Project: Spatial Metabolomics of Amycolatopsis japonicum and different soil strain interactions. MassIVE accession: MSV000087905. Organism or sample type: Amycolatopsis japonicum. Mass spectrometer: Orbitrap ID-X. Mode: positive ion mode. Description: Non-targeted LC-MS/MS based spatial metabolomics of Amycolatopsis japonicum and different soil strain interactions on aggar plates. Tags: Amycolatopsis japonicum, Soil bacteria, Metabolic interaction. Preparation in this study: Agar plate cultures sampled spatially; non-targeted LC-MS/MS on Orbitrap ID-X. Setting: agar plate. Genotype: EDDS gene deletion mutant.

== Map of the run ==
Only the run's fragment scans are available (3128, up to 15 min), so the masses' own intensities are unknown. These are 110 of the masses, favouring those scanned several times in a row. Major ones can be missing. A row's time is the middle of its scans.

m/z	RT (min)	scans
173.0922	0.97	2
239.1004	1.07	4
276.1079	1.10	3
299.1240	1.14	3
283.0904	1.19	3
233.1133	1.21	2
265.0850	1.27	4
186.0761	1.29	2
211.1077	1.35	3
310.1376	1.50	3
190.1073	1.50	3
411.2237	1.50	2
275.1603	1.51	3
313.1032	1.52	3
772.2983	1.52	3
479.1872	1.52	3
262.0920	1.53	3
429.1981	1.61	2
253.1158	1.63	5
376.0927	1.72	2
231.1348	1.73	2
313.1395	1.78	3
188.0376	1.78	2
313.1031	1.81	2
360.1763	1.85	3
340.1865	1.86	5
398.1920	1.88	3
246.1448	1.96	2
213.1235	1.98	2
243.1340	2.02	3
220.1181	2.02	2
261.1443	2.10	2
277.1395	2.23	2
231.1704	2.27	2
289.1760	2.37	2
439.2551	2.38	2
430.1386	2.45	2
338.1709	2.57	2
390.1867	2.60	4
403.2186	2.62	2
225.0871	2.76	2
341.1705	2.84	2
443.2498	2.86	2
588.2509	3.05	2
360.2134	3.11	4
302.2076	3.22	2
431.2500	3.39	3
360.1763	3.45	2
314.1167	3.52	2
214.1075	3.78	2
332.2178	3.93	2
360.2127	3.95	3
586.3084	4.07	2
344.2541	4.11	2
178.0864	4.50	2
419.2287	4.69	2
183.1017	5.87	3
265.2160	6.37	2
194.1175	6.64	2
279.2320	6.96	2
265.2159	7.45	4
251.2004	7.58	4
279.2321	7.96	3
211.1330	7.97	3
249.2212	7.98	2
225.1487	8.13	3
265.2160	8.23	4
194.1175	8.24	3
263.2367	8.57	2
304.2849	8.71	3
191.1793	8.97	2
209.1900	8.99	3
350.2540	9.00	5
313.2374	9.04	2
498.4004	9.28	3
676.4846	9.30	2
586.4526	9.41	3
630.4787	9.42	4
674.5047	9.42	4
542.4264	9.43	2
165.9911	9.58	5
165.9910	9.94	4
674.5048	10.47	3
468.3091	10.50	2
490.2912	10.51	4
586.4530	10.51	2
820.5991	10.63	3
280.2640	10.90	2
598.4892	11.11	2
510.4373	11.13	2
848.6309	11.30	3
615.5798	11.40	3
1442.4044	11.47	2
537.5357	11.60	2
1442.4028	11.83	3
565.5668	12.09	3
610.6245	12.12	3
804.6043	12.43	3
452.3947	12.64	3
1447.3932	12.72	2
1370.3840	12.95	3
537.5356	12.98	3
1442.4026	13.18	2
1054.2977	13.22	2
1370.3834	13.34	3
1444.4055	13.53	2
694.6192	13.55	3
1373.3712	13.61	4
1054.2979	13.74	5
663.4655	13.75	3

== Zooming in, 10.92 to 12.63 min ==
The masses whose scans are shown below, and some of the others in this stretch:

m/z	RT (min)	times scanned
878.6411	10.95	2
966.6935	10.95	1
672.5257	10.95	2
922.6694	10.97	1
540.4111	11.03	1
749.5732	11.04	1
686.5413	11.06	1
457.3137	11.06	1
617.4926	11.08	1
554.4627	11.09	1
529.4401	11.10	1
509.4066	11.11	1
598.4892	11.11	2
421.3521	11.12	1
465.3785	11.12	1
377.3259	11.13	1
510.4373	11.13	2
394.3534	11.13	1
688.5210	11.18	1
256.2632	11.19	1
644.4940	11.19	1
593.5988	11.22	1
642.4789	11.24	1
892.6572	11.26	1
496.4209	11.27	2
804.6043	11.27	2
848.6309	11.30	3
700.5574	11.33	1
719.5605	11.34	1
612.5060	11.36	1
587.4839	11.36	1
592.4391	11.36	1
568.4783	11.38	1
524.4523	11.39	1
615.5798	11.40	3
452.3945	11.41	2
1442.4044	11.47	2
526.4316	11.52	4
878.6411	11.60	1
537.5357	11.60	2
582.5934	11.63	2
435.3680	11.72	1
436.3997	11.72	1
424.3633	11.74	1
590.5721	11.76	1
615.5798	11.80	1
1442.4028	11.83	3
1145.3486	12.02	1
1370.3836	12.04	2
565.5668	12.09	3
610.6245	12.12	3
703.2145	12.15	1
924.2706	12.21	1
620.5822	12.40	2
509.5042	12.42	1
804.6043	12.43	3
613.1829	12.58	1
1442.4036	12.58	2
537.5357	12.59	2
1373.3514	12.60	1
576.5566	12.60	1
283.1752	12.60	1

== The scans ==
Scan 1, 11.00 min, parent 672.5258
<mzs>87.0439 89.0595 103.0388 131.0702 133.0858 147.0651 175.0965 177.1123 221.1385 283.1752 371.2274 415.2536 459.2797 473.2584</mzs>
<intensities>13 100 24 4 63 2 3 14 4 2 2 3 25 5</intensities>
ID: Likely formula C34H70O11 ([M+NH4]+, ion C34H74NO11+). Estimated probability 0.92. Likely class: Organooxygen compounds.
Chance of each structure for C34H70O11 [M+NH4]+: 0.28 CCCCCCCCCCCCCCOCCOCCOCCOCCOCCOCCOCCOCCOCCOCCO; 0.05 CCCCCCCCCCCCC(C)OCCOCCOCCOCCOCCOCCOCCOCCOCCOCCO (in silico); 0.67 something else
Peak assignments: 459.2797 C20H43O11+; 221.1385 C10H21O5+; 177.1123 C8H17O4+; 133.0858 C6H13O3+; 131.0702 C6H11O3+; 103.0388 C4H7O3+; 89.0595 C4H9O2+; 87.0439 C4H7O2+

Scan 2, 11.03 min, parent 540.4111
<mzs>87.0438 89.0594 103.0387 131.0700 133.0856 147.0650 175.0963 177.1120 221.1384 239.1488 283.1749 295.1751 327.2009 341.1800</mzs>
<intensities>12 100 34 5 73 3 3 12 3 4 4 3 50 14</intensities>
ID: Likely formula C27H54O9 ([M+NH4]+, ion C27H58NO9+). Estimated probability 0.98.
Chance of each structure for C27H54O9 [M+NH4]+: 0.27 CCCCCCCCCCCCCOCCOCCOCCOCCOCCOCCOCC(=O)O; 0.03 CCCCCCCCCCCCCOC(=O)COCCOCCOCCOCCOCCOCCO (in silico); 0.70 something else
Peak assignments: 341.1800 C14H29O9+; 327.2009 C14H31O8+; 283.1749 C12H27O7+; 239.1488 C10H23O6+; 177.1120 C8H17O4+; 133.0856 C6H13O3+; 131.0700 C6H11O3+; 103.0387 C4H7O3+; 89.0594 C4H9O2+; 87.0438 C4H7O2+

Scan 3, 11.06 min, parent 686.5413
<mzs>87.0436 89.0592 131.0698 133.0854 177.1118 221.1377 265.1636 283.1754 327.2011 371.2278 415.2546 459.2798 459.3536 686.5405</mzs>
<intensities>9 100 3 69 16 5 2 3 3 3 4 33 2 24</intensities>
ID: Likely formula C35H72O11 ([M+NH4]+, ion C35H76NO11+). Estimated probability 0.92.
Chance of each structure for C35H72O11 [M+NH4]+: 0.33 CCCCCCCCCCCCCCCOCCOCCOCCOCCOCCOCCOCCOCCOCCOCCO; 0.04 CCCCCCCCCCCCCC(C)OCCOCCOCCOCCOCCOCCOCCOCCOCCOCCO (in silico); 0.63 something else
Peak assignments: 686.5405 C35H76NO11+ (precursor); 459.2798 C20H43O11+; 415.2546 C18H39O10+; 221.1377 C10H21O5+; 177.1118 C8H17O4+; 133.0854 C6H13O3+; 89.0592 C4H9O2+; 87.0436 C4H7O2+

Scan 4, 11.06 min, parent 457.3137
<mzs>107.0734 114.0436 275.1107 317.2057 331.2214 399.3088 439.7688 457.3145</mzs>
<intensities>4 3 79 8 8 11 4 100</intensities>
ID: Likely formula C23H46O7 ([M+Na]+, ion C23H46NaO7+). Another ion of the same compound would help confirm this. Estimated probability 0.79.
Peak assignments: 457.3145 C23H46NaO7+ (precursor); 275.1107 C10H20NaO7+

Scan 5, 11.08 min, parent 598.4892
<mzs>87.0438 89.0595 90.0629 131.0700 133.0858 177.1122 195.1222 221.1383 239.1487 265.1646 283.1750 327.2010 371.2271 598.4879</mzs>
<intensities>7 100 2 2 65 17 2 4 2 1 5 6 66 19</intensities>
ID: Likely formula C31H64O9 ([M+NH4]+, ion C31H68NO9+). Estimated probability 0.93.
Chance of each structure for C31H64O9 [M+NH4]+: 0.26 CCCCCCCCCCCCCCCOCCOCCOCCOCCOCCOCCOCCOCCO; 0.05 CCCCCCCCCCCCCC(C)OCCOCCOCCOCCOCCOCCOCCOCCO (in silico); 0.04 CC(C)CCCC(C)CCCC(C)CCOCCOCCOCCOCCOCCOCCOCCOCCO; 0.65 something else
Peak assignments: 598.4879 C31H68NO9+ (precursor); 371.2271 C16H35O9+; 327.2010 C14H31O8+; 283.1750 C12H27O7+; 87.0438 C4H7O2+

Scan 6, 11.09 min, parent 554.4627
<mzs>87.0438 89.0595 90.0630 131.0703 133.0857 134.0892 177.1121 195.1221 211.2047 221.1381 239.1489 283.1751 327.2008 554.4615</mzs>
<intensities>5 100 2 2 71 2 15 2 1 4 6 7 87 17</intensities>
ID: Likely formula C29H60O8 ([M+NH4]+, ion C29H64NO8+). Estimated probability 0.99.
Chance of each structure for C29H60O8 [M+NH4]+: 0.24 CCCCCCCCCCCCCCCOCCOCCOCCOCCOCCOCCOCCO; 0.06 CCCCCCCCCCCCCC(C)OCCOCCOCCOCCOCCOCCOCCO (in silico); 0.70 something else
Peak assignments: 554.4615 C29H64NO8+ (precursor); 327.2008 C14H31O8+; 283.1751 C12H27O7+; 239.1489 C10H23O6+; 87.0438 C4H7O2+

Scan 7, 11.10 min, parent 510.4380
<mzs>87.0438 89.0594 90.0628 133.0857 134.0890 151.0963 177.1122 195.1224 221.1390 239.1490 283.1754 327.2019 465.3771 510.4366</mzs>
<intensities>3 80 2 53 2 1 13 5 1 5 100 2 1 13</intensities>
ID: Likely formula C27H56O7 ([M+NH4]+, ion C27H60NO7+). Estimated probability 0.96.
Chance of each structure for C27H56O7 [M+NH4]+: 0.36 CCCCCCCCCCCCCCCOCCOCCOCCOCCOCCOCCO; 0.07 CCCCCCCCCCCCCC(C)OCCOCCOCCOCCOCCOCCO (in silico); 0.57 something else
Peak assignments: 510.4366 C27H60NO7+ (precursor); 283.1754 C12H27O7+; 239.1490 C10H23O6+; 195.1224 C8H19O5+

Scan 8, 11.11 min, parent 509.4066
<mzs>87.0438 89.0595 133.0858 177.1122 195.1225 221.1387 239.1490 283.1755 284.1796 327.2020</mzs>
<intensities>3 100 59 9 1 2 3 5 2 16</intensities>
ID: Likely formula C27H56O8 ([M+H]+, ion C27H57O8+). Estimated probability 0.97.
Chance of each structure for C27H56O8 [M+H]+: 0.17 CCCCCCCCCCCCCOCCOCCOCCOCCOCCOCCOCCO; 0.08 CCCCCCCCCCCC(C)OCCOCCOCCOCCOCCOCCOCCO (in silico); 0.04 CC(C)CCCCCCCCCCOCCOCCOCCOCCOCCOCCOCCO; 0.71 something else
Peak assignments: 327.2020 C14H31O8+; 283.1755 C12H27O7+

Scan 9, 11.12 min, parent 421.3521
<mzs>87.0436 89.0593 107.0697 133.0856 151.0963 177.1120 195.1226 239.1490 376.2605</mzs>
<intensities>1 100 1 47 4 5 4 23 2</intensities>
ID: Likely formula C23H48O6 ([M+H]+, ion C23H49O6+). Estimated probability 0.99.
Chance of each structure for C23H48O6 [M+H]+: 0.16 2-[2-[2-[2-(2-tridecoxyethoxy)ethoxy]ethoxy]ethoxy]ethanol, CCCCCCCCCCCCCOCCOCCOCCOCCOCCO; 0.08 CCCCCCCCCCCC(C)OCCOCCOCCOCCOCCO (in silico); 0.76 something else
Peak assignments: 239.1490 C10H23O6+; 151.0963 C6H15O4+

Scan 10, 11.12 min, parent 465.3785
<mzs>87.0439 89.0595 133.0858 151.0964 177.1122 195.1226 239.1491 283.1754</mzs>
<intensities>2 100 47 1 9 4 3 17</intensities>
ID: Likely formula C25H52O7 ([M+H]+, ion C25H53O7+). Estimated probability 0.99.
Chance of each structure for C25H52O7 [M+H]+: 0.18 CCCCCCCCCCCCCOCCOCCOCCOCCOCCOCCO; 0.09 CCCCCCCCCCCC(C)OCCOCCOCCOCCOCCOCCO (in silico); 0.73 something else
Peak assignments: 283.1754 C12H27O7+

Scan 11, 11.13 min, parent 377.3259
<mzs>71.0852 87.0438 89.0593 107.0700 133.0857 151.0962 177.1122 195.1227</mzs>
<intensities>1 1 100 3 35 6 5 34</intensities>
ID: Likely formula C21H44O5 ([M+H]+, ion C21H45O5+). Estimated probability 0.98.
Chance of each structure for C21H44O5 [M+H]+: 0.46 2-[2-[2-(2-tridecoxyethoxy)ethoxy]ethoxy]ethanol, CCCCCCCCCCCCCOCCOCCOCCOCCO; 0.03 2-[2-[2-[2-(11-methyldodecoxy)ethoxy]ethoxy]ethoxy]ethanol, CC(C)CCCCCCCCCCOCCOCCOCCOCCO; 0.51 something else
Peak assignments: 195.1227 C8H19O5+; 151.0962 C6H15O4+

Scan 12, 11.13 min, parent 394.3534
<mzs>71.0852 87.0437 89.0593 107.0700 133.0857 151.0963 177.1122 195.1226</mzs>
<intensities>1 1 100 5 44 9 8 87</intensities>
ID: Appears at about the same time as scan 11, and together they fit one molecule, C21H44O5, as [M+H]+ there and [M+NH4]+ here. The ion is then C21H48NO5+.
Chance of each structure for C21H44O5 [M+NH4]+: 0.13 2-[2-[2-(2-tridecoxyethoxy)ethoxy]ethoxy]ethanol, CCCCCCCCCCCCCOCCOCCOCCOCCO; 0.06 2-[2-[2-(2-tridecan-7-yloxyethoxy)ethoxy]ethoxy]ethanol, CCCCCCC(CCCCCC)OCCOCCOCCOCCO; 0.04 CCCCCCCCCCCC(C)OCCOCCOCCOCCO (in silico); 0.77 something else
Peak assignments: 195.1226 C8H19O5+; 151.0963 C6H15O4+; 107.0700 C4H11O3+

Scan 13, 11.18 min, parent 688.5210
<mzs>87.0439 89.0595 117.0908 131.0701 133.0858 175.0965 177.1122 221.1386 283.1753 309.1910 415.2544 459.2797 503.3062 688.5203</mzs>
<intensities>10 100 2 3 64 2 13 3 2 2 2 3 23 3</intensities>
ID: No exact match. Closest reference: Polidocanol, CCCCCCCCCCCCOCCOCCOCCOCCOCCOCCOCCOCCOCCO ([M+NH4]+ 600.4681), shifted by +88.0524 (+C4H8O2). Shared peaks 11, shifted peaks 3. Formula C34H70O12, [M+NH4]+. Treat the relationship as a lead only.
Peak assignments: 688.5203 C34H74NO12+ (precursor); 503.3062 C22H47O12+; 459.2797 C20H43O11+; 415.2544 C18H39O10+; 309.1910 C14H29O7+; 283.1753 C12H27O7+; 221.1386 C10H21O5+; 177.1122 C8H17O4+; 175.0965 C8H15O4+; 133.0858 C6H13O3+; 131.0701 C6H11O3+; 117.0908 C6H13O2+; 89.0595 C4H9O2+; 87.0439 C4H7O2+

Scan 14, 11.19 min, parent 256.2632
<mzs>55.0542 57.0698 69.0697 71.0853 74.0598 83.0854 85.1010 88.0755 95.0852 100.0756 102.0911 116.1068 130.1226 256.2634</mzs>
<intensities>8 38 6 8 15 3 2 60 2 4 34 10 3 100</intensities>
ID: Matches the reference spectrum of Palmitamide. Formula C16H33NO, ion [M+H]+, structure CCCCCCCCCCCCCCCC(N)=O. The spectrum does not place double bonds or branches.
Peak assignments: 256.2634 C16H34NO+ (precursor); 130.1226 C7H16NO+; 116.1068 C6H14NO+; 102.0911 C5H12NO+; 100.0756 C5H10NO+; 95.0852 C7H11+; 88.0755 C4H10NO+; 85.1010 C6H13+; 83.0854 C6H11+; 74.0598 C3H8NO+; 71.0853 C5H11+; 69.0697 C5H9+; 57.0698 C4H9+; 55.0542 C4H7+

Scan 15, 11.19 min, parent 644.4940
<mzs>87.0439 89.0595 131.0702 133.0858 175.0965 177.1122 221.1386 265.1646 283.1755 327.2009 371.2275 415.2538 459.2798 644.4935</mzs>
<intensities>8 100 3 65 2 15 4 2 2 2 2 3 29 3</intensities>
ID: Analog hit: Polidocanol | CCCCCCCCCCCCOCCOCCOCCOCCOCCOCCOCCOCCOCCO | [M+NH4]+ | delta +44.0262 | +C2H4O. 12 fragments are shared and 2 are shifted. That gives C32H66O11 ([M+NH4]+). The link is tentative.
Peak assignments: 644.4935 C32H70NO11+ (precursor); 459.2798 C20H43O11+; 415.2538 C18H39O10+; 371.2275 C16H35O9+; 327.2009 C14H31O8+; 283.1755 C12H27O7+; 265.1646 C12H25O6+; 221.1386 C10H21O5+; 177.1122 C8H17O4+; 175.0965 C8H15O4+; 133.0858 C6H13O3+; 131.0702 C6H11O3+; 89.0595 C4H9O2+; 87.0439 C4H7O2+

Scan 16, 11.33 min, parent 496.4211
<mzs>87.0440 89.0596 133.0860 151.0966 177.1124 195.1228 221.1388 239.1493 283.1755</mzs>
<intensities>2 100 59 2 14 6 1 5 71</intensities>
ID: Likely formula C26H54O7 ([M+NH4]+, ion C26H58NO7+). Estimated probability 0.92. Likely class: Organooxygen compounds.
Peak assignments: 283.1755 C12H27O7+; 239.1493 C10H23O6+; 195.1228 C8H19O5+

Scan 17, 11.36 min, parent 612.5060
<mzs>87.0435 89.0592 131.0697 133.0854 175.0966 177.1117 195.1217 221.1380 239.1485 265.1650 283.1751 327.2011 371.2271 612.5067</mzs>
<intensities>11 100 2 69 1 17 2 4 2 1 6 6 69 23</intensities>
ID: Likely formula C32H66O9 ([M+NH4]+, ion C32H70NO9+). Estimated probability 0.95.
Chance of each structure for C32H66O9 [M+NH4]+: 0.49 CCCCCCCCCCCCCCCCOCCOCCOCCOCCOCCOCCOCCOCCO; 0.03 CCCCCCCCCCCCCCC(C)OCCOCCOCCOCCOCCOCCOCCOCCO (in silico); 0.48 something else
Peak assignments: 612.5067 C32H70NO9+ (precursor); 371.2271 C16H35O9+; 327.2011 C14H31O8+; 283.1751 C12H27O7+; 87.0435 C4H7O2+

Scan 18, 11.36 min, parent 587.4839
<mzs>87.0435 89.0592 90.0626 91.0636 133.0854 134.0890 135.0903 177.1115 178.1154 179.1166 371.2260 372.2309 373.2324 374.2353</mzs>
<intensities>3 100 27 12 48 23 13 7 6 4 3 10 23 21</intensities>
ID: Composition C29H67N2O9+; not identified further. Another ion of the same compound would help confirm this. Estimated probability 0.90.
Peak assignments: 177.1115 C8H17O4+; 133.0854 C6H13O3+; 89.0592 C4H9O2+

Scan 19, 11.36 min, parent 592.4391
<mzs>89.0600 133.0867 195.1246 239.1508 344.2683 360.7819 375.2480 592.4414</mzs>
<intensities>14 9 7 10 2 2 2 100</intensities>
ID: Composition C29H63NNaO9+; not identified further. Another ion of the same compound would help confirm this. Estimated probability 0.95.
Peak assignments: 592.4414 C29H63NNaO9+ (precursor); 239.1508 C13H21NO3+•; 195.1246 C11H17NO2+•; 133.0867 C6H13O3+; 89.0600 C4H9O2+

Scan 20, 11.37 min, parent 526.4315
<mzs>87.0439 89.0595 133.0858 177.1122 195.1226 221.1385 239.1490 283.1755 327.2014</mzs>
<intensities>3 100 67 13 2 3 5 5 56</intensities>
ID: Likely formula C27H56O8 ([M+NH4]+, ion C27H60NO8+). Estimated probability 0.99.
Chance of each structure for C27H56O8 [M+NH4]+: 0.19 CCCCCCCCCCCCCOCCOCCOCCOCCOCCOCCOCCO; 0.10 CCCCCCCCCCCC(C)OCCOCCOCCOCCOCCOCCOCCO (in silico); 0.71 something else
Peak assignments: 327.2014 C14H31O8+; 283.1755 C12H27O7+; 239.1490 C10H23O6+

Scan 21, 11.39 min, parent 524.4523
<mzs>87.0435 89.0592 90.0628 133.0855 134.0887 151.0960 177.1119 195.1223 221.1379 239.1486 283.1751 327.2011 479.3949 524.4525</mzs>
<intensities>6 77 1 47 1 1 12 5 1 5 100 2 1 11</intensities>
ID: Likely formula C28H58O7 ([M+NH4]+, ion C28H62NO7+). Estimated probability 0.94.
Chance of each structure for C28H58O7 [M+NH4]+: 0.45 CCCCCCCCCCCCCCCCOCCOCCOCCOCCOCCOCCO; 0.04 CCCCCCCCCCCCCCC(C)OCCOCCOCCOCCOCCOCCO (in silico); 0.51 something else
Peak assignments: 524.4525 C28H62NO7+ (precursor); 283.1751 C12H27O7+; 239.1486 C10H23O6+; 195.1223 C8H19O5+; 87.0435 C4H7O2+

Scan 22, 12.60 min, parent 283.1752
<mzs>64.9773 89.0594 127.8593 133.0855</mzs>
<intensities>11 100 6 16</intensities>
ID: Composition C12H27O7+; not identified further. Possibly formed in the source. Estimated probability 1.00.
Peak assignments: 133.0855 C6H13O3+; 89.0594 C4H9O2+

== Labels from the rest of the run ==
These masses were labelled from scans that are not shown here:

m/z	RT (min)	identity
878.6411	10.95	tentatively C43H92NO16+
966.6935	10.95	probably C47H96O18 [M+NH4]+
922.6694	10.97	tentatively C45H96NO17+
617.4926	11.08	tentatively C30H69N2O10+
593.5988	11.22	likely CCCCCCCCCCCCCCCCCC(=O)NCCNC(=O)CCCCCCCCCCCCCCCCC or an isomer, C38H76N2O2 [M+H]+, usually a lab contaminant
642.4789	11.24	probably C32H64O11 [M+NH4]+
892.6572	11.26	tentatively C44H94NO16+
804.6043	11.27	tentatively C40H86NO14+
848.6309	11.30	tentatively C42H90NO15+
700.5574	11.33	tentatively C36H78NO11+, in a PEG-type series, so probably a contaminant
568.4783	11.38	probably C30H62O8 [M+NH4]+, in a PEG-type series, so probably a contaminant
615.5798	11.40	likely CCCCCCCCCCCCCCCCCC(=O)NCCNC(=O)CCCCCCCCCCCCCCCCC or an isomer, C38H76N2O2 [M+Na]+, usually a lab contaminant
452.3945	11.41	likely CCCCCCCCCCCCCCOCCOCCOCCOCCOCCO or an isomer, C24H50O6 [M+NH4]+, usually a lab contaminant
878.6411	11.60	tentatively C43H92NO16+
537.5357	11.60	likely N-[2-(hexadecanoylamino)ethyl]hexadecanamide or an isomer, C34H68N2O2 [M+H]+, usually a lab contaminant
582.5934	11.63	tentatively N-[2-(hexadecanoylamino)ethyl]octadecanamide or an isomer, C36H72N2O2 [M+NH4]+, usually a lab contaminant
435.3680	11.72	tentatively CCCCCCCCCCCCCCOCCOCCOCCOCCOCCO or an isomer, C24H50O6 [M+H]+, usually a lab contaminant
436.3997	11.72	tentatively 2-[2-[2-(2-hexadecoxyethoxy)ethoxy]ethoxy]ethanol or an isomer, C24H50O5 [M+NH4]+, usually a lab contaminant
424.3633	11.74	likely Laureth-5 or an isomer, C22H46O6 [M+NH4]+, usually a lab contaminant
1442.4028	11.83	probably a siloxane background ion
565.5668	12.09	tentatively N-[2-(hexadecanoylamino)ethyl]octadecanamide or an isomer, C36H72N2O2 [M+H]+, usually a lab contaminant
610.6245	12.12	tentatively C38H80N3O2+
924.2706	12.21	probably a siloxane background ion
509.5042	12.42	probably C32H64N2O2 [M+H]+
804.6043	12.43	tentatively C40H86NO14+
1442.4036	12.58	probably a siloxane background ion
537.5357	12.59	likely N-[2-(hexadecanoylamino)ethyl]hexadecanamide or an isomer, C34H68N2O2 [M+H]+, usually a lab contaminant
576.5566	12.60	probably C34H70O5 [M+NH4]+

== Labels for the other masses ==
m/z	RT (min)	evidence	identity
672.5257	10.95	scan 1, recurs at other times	probably C34H70O11 [M+NH4]+ (perhaps background, or a peak's tail)
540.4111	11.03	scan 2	probably C27H54O9 [M+NH4]+
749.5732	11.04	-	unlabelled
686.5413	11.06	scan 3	probably C35H72O11 [M+NH4]+, in a PEG-type series, so probably a contaminant
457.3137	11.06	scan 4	probably C23H46O7 [M+Na]+
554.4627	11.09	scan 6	probably C29H60O8 [M+NH4]+, in a PEG-type series, so probably a contaminant
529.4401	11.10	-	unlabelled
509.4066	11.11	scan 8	probably C27H56O8 [M+H]+
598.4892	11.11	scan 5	probably C31H64O9 [M+NH4]+, in a PEG-type series, so probably a contaminant
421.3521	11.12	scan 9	probably C23H48O6 [M+H]+
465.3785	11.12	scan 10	probably C25H52O7 [M+H]+
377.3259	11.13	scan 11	probably C21H44O5 [M+H]+
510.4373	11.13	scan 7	probably C27H56O7 [M+NH4]+, in a PEG-type series, so probably a contaminant
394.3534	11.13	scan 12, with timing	probably [M+NH4]+ of the molecule that gives 377.3259 (C21H44O5)
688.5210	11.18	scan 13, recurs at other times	probably C34H70O12 [M+NH4]+ (perhaps background, or a peak's tail)
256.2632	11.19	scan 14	putatively Palmitamide or an isomer, C16H33NO [M+H]+, usually a lab contaminant
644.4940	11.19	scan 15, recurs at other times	probably C32H66O11 [M+NH4]+ (perhaps background, or a peak's tail)
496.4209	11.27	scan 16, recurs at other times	probably C26H54O7 [M+NH4]+ (perhaps background, or a peak's tail)
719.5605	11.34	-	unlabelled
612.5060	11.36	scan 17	probably C32H66O9 [M+NH4]+, in a PEG-type series, so probably a contaminant
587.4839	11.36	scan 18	probably C29H67N2O9+
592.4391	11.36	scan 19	probably C29H63NNaO9+
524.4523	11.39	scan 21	probably C28H58O7 [M+NH4]+, in a PEG-type series, so probably a contaminant
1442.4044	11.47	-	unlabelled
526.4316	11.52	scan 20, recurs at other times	probably C27H56O8 [M+NH4]+ (perhaps background, or a peak's tail)
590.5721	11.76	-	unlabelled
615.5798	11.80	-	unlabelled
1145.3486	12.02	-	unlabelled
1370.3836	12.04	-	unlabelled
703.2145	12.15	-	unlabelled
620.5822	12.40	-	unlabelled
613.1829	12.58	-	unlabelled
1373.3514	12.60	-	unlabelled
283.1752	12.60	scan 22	C12H27O7+

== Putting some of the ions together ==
- At 11.13 min, 2 masses probably come from one molecule, C21H44O5: 377.3259 [M+H]+ and 394.3534 [M+NH4]+.